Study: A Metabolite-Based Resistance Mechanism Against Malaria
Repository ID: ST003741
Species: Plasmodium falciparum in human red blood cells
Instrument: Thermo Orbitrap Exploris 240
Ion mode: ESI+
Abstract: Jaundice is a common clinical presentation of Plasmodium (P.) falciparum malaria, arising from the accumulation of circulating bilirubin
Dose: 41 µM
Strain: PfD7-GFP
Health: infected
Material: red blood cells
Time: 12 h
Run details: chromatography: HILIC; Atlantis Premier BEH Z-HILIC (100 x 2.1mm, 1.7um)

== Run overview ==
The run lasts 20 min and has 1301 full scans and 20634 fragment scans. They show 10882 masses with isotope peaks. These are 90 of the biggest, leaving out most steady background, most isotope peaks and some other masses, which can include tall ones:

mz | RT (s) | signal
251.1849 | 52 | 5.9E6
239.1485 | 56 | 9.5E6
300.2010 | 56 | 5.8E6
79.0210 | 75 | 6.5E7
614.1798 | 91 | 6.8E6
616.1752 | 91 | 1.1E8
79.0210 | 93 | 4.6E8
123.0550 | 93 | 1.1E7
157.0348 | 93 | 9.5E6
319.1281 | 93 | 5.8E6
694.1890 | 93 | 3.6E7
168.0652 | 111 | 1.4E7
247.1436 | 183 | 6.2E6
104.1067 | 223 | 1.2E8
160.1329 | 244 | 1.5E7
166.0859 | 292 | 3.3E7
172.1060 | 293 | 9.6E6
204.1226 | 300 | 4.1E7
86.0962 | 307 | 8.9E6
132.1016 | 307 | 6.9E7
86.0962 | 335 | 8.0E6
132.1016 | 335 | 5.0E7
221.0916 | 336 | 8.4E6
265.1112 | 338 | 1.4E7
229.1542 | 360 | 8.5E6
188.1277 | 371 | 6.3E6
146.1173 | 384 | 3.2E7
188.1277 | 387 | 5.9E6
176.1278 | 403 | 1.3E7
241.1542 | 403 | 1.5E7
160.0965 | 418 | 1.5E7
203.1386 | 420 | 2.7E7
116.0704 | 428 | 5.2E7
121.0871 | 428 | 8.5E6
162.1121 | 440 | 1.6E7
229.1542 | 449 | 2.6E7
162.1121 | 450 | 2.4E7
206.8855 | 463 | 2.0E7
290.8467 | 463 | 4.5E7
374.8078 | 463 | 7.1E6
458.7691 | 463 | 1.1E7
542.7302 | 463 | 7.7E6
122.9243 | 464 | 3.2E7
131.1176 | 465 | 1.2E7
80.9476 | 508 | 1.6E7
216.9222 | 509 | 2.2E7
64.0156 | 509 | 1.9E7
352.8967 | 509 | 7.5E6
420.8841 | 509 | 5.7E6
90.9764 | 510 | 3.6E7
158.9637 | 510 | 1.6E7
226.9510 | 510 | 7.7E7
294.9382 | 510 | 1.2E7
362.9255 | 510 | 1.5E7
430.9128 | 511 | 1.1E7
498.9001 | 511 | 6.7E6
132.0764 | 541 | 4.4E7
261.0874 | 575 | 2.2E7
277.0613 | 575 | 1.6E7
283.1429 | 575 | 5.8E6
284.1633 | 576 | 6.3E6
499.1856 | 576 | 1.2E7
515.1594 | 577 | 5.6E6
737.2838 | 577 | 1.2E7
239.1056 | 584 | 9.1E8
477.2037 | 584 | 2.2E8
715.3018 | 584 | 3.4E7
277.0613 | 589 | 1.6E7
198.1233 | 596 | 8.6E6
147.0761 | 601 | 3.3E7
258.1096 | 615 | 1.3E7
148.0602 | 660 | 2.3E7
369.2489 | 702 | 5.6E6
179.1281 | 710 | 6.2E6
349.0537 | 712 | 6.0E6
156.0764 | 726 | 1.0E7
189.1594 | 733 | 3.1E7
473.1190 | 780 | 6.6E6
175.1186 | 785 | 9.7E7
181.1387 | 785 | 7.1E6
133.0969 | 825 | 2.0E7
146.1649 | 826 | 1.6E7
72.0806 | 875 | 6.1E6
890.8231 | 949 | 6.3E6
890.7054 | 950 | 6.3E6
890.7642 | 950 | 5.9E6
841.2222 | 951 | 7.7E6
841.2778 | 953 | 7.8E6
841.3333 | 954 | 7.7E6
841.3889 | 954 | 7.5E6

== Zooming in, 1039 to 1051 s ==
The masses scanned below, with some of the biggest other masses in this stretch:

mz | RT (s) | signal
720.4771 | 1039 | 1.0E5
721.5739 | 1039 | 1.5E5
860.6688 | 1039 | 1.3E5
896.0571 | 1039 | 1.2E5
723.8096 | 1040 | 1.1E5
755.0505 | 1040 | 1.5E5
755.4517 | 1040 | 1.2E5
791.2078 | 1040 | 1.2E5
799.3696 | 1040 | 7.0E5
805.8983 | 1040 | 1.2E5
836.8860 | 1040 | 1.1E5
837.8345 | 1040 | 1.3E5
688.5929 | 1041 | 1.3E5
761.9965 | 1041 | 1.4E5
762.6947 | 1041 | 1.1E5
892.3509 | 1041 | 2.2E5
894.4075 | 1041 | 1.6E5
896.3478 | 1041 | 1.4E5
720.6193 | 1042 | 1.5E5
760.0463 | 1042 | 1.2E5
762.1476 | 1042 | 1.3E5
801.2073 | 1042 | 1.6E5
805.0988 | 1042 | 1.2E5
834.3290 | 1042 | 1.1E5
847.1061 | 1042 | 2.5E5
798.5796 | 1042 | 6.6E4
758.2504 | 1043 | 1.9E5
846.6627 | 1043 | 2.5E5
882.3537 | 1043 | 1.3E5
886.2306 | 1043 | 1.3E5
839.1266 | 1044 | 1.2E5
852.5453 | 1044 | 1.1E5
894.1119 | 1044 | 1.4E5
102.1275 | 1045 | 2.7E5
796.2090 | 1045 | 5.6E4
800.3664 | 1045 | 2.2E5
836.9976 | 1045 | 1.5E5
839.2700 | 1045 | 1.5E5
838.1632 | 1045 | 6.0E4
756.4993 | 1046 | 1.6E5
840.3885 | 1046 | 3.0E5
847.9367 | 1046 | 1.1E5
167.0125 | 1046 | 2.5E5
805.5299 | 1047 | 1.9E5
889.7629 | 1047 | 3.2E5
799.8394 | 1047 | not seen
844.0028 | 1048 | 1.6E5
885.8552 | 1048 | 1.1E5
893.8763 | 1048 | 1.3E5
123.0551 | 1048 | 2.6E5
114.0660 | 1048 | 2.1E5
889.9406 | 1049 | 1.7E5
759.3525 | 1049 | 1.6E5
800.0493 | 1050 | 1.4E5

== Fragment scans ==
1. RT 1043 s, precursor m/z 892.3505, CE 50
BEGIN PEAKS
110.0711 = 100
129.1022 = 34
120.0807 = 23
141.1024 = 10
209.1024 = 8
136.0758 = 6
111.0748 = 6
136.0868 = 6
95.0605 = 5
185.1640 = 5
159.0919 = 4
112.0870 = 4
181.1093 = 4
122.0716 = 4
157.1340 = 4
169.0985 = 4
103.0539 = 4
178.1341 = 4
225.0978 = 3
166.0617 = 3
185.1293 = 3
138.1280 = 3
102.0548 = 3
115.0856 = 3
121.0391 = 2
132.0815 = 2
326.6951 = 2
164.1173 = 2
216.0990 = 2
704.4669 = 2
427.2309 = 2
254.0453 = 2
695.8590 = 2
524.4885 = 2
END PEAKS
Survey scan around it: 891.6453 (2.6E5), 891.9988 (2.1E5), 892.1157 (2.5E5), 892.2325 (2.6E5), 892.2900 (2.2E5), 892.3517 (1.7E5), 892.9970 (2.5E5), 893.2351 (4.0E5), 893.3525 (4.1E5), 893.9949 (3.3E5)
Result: By mass alone: 141.1024 C7H13N2O+, 136.0868 C7H10N3+, 136.0758 C8H10NO+, 129.1022 C6H13N2O+, 120.0807 C8H10N+, 110.0711 C5H8N3+, 95.0605 C5H7N2+. Commonly read as 120.0807 (phenylalanine immonium), 110.0711 (histidine immonium), though other structures fit. The spectrum may be mixed.

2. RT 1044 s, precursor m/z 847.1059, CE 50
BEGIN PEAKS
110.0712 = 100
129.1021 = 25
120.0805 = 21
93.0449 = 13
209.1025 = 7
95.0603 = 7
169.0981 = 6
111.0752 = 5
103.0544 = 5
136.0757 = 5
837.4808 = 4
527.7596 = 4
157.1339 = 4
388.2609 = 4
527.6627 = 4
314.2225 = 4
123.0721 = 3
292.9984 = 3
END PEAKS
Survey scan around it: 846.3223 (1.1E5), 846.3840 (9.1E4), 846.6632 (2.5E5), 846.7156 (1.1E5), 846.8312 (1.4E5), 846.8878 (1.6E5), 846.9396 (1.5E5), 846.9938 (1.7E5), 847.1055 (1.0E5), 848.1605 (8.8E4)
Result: By mass alone: 129.1021 C6H13N2O+, 120.0805 C8H10N+, 110.0712 C5H8N3+, 95.0603 C5H7N2+, 93.0449 C5H5N2+. Commonly read as 120.0805 (phenylalanine immonium), 110.0712 (histidine immonium), though other structures fit. The spectrum may be mixed.

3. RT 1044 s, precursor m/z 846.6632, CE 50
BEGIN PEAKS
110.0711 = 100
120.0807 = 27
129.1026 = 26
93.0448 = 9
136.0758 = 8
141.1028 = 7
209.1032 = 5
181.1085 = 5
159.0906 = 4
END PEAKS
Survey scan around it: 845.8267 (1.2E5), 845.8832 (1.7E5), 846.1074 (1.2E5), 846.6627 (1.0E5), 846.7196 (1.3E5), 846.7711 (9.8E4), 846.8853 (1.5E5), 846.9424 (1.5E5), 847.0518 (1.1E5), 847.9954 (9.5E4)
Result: By mass alone: 136.0758 C8H10NO+, 120.0807 C8H10N+, 110.0711 C5H8N3+, 93.0448 C5H5N2+. Commonly read as 120.0807 (phenylalanine immonium), 110.0711 (histidine immonium), though other structures fit. The spectrum may be mixed.

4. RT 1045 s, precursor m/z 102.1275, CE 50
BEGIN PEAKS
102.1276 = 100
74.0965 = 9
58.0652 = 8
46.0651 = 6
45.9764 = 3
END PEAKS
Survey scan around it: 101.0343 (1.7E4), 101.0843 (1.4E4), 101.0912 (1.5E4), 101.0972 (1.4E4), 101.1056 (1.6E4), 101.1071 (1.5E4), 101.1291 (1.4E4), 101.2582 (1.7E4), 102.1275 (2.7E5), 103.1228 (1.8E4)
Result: Likely Triethylamine, CCN(CC)CC (C6H15N, [M+H]+).
Structure candidates for C6H15N [M+H]+, most likely first:
- Triethylamine, CCN(CC)CC: 0.71
- something else: 0.29
Assigned peaks:
- m/z 46.0651 C2H8N+
- m/z 58.0652 C3H8N+
- m/z 74.0965 C4H12N+
- m/z 102.1276 C6H16N+ precursor

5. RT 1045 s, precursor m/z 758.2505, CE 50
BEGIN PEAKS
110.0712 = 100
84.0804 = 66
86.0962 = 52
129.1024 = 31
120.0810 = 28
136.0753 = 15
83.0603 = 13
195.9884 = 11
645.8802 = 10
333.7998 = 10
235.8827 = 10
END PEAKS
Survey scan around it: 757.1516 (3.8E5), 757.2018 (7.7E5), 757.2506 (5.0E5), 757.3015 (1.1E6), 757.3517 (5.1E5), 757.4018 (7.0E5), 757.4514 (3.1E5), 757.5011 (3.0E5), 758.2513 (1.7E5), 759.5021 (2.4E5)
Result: By mass alone: 136.0753 C8H10NO+, 129.1024 C6H13N2O+, 120.0810 C8H10N+, 110.0712 C5H8N3+, 86.0962 C5H12N+, 84.0804 C5H10N+, 83.0603 C4H7N2+. Commonly read as 120.0810 (phenylalanine immonium), 110.0712 (histidine immonium), 86.0962 (leucine or isoleucine immonium), though other structures fit. The spectrum may be mixed.

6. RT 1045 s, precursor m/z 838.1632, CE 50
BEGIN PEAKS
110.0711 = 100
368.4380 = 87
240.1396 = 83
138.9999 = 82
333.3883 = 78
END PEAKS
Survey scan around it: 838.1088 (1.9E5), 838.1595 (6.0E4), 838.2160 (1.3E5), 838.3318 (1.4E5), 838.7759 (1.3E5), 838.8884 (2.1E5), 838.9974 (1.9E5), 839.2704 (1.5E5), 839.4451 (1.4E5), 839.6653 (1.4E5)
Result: Tentative composition C25H43N7O17P3S+. This scan alone may not settle the call. The spectrum may be mixed.

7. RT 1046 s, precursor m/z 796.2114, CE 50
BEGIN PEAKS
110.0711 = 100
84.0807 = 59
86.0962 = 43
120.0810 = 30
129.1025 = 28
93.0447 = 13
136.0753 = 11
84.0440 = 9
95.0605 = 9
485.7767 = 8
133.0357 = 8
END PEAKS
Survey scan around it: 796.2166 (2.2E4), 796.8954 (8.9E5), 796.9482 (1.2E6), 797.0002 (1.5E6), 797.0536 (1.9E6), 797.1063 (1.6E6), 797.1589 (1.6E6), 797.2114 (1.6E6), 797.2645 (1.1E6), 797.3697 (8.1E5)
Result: By mass alone: 136.0753 C8H10NO+, 129.1025 C6H13N2O+, 120.0810 C8H10N+, 110.0711 C5H8N3+, 95.0605 C5H7N2+, 93.0447 C5H5N2+, 86.0962 C5H12N+, 84.0807 C5H10N+, 84.0440 C4H6NO+. Commonly read as 120.0810 (phenylalanine immonium), 110.0711 (histidine immonium), 86.0962 (leucine or isoleucine immonium), though other structures fit. The spectrum may be mixed.

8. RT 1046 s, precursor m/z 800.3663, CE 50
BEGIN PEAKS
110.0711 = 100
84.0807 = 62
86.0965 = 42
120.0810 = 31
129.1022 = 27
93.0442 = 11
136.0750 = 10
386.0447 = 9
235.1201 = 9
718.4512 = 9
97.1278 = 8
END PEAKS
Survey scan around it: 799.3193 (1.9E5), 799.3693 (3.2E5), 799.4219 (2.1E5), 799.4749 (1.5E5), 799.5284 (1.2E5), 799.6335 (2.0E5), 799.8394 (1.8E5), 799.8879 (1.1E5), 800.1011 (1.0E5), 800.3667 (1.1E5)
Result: By mass alone: 129.1022 C6H13N2O+, 120.0810 C8H10N+, 110.0711 C5H8N3+, 93.0442 C5H5N2+, 86.0965 C5H12N+, 84.0807 C5H10N+. Commonly read as 120.0810 (phenylalanine immonium), 110.0711 (histidine immonium), 86.0965 (leucine or isoleucine immonium), though other structures fit. The spectrum may be mixed.

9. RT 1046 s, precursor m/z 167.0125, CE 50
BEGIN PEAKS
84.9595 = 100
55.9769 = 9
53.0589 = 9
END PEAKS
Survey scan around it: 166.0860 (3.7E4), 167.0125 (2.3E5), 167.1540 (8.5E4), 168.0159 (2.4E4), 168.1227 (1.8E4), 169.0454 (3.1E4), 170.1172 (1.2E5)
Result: Likely inorganic or metal-containing ion. This scan alone may not settle the call.

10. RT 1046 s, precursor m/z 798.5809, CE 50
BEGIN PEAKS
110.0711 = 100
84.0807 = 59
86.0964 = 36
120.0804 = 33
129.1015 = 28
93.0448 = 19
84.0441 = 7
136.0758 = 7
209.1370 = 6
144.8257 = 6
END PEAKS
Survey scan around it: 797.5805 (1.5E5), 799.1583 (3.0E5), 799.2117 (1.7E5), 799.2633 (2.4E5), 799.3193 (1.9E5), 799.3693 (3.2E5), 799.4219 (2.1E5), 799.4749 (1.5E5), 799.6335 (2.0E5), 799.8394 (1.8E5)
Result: By mass alone: 136.0758 C8H10NO+, 120.0804 C8H10N+, 110.0711 C5H8N3+, 93.0448 C5H5N2+, 86.0964 C5H12N+, 84.0807 C5H10N+, 84.0441 C4H6NO+. Commonly read as 120.0804 (phenylalanine immonium), 110.0711 (histidine immonium), 86.0964 (leucine or isoleucine immonium), though other structures fit.

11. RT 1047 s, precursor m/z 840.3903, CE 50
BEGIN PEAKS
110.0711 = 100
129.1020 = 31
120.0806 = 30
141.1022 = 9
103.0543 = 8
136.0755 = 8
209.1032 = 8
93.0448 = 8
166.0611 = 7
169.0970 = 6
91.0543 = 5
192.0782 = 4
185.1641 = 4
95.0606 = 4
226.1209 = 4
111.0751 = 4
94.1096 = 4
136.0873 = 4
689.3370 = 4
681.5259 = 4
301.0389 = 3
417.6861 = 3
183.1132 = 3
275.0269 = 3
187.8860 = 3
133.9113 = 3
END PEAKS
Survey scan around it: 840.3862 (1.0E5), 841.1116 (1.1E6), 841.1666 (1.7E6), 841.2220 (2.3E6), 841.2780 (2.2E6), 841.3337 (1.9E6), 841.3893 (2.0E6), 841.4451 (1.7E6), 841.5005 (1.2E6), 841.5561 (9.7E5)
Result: By mass alone: 169.0970 C8H13N2O2+, 141.1022 C7H13N2O+, 136.0755 C8H10NO+, 129.1020 C6H13N2O+, 120.0806 C8H10N+, 110.0711 C5H8N3+, 103.0543 C8H7+, 93.0448 C5H5N2+, 91.0543 C7H7+. Commonly read as 120.0806 (phenylalanine immonium), 110.0711 (histidine immonium), though other structures fit. The spectrum may be mixed.

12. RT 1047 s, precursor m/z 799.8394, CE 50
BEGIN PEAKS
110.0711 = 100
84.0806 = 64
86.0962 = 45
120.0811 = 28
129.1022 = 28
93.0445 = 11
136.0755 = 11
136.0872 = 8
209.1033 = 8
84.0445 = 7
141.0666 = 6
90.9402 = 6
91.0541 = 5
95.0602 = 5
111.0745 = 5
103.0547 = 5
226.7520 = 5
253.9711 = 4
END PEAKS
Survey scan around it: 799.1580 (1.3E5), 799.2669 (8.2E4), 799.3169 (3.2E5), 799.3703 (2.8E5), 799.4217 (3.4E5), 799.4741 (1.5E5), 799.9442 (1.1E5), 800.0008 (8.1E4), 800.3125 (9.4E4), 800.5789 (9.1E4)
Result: By mass alone: 136.0872 C7H10N3+, 136.0755 C8H10NO+, 129.1022 C6H13N2O+, 120.0811 C8H10N+, 110.0711 C5H8N3+, 95.0602 C5H7N2+, 93.0445 C5H5N2+, 91.0541 C7H7+, 86.0962 C5H12N+, 84.0806 C5H10N+, 84.0445 C4H6NO+. Commonly read as 120.0811 (phenylalanine immonium), 110.0711 (histidine immonium), 86.0962 (leucine or isoleucine immonium), though other structures fit.

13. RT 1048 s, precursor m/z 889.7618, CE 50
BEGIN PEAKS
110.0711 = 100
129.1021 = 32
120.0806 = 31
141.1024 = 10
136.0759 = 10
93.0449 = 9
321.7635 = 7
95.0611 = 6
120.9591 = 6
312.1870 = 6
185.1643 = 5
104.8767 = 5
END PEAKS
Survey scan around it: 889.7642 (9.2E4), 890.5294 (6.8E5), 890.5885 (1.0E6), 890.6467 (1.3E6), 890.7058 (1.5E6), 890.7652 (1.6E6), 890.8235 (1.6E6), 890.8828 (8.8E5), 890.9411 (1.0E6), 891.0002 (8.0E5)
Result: By mass alone: 141.1024 C7H13N2O+, 136.0759 C8H10NO+, 129.1021 C6H13N2O+, 120.0806 C8H10N+, 110.0711 C5H8N3+, 93.0449 C5H5N2+. Commonly read as 120.0806 (phenylalanine immonium), 110.0711 (histidine immonium), though other structures fit. The spectrum may be mixed.

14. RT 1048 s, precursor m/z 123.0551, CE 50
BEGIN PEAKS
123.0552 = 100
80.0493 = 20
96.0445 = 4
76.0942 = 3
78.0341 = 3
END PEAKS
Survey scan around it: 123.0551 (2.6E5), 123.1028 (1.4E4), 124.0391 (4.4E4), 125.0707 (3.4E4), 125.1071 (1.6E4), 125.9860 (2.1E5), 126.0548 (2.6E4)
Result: Likely Nicotinamide, NC(=O)c1cccnc1 (C6H6N2O, [M+H]+). Likely class: Pyridines and derivatives.
Structure candidates for C6H6N2O [M+H]+, most likely first:
- Nicotinamide, NC(=O)c1cccnc1: 0.70
- something else: 0.30
Assigned peaks:
- m/z 78.0341 C5H4N+
- m/z 80.0493 C5H6N+
- m/z 96.0445 C5H6NO+
- m/z 123.0552 C6H7N2O+ precursor

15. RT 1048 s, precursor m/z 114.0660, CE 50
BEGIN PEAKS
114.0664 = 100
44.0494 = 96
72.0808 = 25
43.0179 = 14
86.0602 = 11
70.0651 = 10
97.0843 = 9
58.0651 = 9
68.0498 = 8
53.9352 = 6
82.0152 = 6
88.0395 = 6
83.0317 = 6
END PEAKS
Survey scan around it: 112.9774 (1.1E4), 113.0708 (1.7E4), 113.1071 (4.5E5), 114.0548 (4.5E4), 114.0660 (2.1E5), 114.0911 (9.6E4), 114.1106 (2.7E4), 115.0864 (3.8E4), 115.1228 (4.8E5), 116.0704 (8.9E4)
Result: Likely Creatinine, CN1CC(=O)NC1=N (C4H7N3O, [M+H]+).
Structure candidates for C4H7N3O [M+H]+, most likely first:
- Creatinine, CN1CC(=O)NC1=N: 0.85
- something else: 0.15
Assigned peaks:
- m/z 43.0179 C2H3O+
- m/z 44.0494 C2H6N+
- m/z 58.0651 C3H8N+
- m/z 114.0664 C4H8N3O+ precursor

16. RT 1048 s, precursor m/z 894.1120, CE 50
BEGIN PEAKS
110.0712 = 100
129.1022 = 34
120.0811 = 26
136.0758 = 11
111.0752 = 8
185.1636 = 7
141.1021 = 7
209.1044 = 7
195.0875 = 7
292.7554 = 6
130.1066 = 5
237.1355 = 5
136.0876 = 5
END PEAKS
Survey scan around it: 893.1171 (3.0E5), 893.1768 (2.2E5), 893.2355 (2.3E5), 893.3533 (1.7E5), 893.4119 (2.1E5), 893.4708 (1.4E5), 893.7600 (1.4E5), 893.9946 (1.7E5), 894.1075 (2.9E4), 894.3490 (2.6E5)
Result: By mass alone: 141.1021 C7H13N2O+, 136.0758 C8H10NO+, 129.1022 C6H13N2O+, 120.0811 C8H10N+, 110.0712 C5H8N3+. Commonly read as 120.0811 (phenylalanine immonium), 110.0712 (histidine immonium), though other structures fit. The spectrum may be mixed.

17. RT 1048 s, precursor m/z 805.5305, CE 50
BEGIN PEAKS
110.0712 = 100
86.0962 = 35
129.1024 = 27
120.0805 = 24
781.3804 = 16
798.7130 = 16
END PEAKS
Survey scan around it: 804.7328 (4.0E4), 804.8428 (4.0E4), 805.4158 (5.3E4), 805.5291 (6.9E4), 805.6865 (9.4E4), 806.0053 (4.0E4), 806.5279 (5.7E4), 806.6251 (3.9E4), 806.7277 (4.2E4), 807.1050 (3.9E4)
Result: By mass alone: 129.1024 C6H13N2O+, 120.0805 C8H10N+, 110.0712 C5H8N3+, 86.0962 C5H12N+. Commonly read as 120.0805 (phenylalanine immonium), 110.0712 (histidine immonium), 86.0962 (leucine or isoleucine immonium), though other structures fit. The spectrum may be mixed.

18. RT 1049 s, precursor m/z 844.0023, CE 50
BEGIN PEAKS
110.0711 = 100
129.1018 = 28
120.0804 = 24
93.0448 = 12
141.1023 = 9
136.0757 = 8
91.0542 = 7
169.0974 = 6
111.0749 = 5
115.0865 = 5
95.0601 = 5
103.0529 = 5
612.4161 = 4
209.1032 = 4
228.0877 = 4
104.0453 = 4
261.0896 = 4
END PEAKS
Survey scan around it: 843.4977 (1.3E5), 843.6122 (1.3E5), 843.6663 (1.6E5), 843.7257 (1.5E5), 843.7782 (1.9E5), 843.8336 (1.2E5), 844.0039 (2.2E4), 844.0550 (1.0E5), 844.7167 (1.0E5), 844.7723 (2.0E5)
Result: By mass alone: 169.0974 C8H13N2O2+, 141.1023 C7H13N2O+, 136.0757 C8H10NO+, 129.1018 C6H13N2O+, 120.0804 C8H10N+, 115.0865 C5H11N2O+, 110.0711 C5H8N3+, 93.0448 C5H5N2+, 91.0542 C7H7+. Commonly read as 120.0804 (phenylalanine immonium), 110.0711 (histidine immonium), though other structures fit. The spectrum may be mixed.

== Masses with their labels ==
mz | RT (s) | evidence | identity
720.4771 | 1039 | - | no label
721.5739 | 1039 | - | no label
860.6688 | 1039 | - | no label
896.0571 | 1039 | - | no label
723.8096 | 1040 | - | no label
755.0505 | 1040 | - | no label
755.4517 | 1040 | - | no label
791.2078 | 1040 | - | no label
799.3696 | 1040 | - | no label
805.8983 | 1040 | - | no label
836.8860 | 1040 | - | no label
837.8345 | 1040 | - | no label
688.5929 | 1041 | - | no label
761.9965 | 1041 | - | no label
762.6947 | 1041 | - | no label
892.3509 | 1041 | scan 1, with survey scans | probably an isotope peak of 890.3520
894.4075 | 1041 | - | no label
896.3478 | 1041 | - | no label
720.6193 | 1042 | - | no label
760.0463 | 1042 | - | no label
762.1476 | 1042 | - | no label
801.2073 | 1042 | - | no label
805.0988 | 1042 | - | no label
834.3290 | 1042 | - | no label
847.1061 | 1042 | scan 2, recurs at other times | no label (perhaps background, or a peak's tail)
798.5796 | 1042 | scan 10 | no label
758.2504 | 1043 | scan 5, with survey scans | probably an isotope peak of 757.7505
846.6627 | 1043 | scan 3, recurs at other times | no label (perhaps background, or a peak's tail)
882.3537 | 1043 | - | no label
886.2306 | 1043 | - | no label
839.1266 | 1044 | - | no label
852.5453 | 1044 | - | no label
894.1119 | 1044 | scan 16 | no label
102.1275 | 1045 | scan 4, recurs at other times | likely Triethylamine, C6H15N [M+H]+, usually a lab contaminant (perhaps background, or a peak's tail)
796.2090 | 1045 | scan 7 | no label
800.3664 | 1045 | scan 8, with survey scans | probably an isotope peak of 799.3696
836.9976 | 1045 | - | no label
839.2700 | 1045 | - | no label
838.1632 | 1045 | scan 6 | tentatively C25H43N7O17P3S+ (the spectrum may be mixed)
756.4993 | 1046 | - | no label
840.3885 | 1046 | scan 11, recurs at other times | no label (perhaps background, or a peak's tail)
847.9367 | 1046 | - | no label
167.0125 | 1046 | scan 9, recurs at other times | probably an inorganic or metal-containing ion (perhaps background, or a peak's tail)
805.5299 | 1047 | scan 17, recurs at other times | no label (perhaps background, or a peak's tail)
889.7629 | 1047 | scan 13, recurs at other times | no label (perhaps background, or a peak's tail)
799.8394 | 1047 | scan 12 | no label
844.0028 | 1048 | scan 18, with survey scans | probably an isotope peak of 840.9998
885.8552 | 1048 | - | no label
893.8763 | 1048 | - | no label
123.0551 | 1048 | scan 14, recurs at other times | likely Nicotinamide, C6H6N2O [M+H]+ (perhaps background, or a peak's tail)
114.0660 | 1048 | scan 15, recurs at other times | likely Creatinine, C4H7N3O [M+H]+ (perhaps background, or a peak's tail)
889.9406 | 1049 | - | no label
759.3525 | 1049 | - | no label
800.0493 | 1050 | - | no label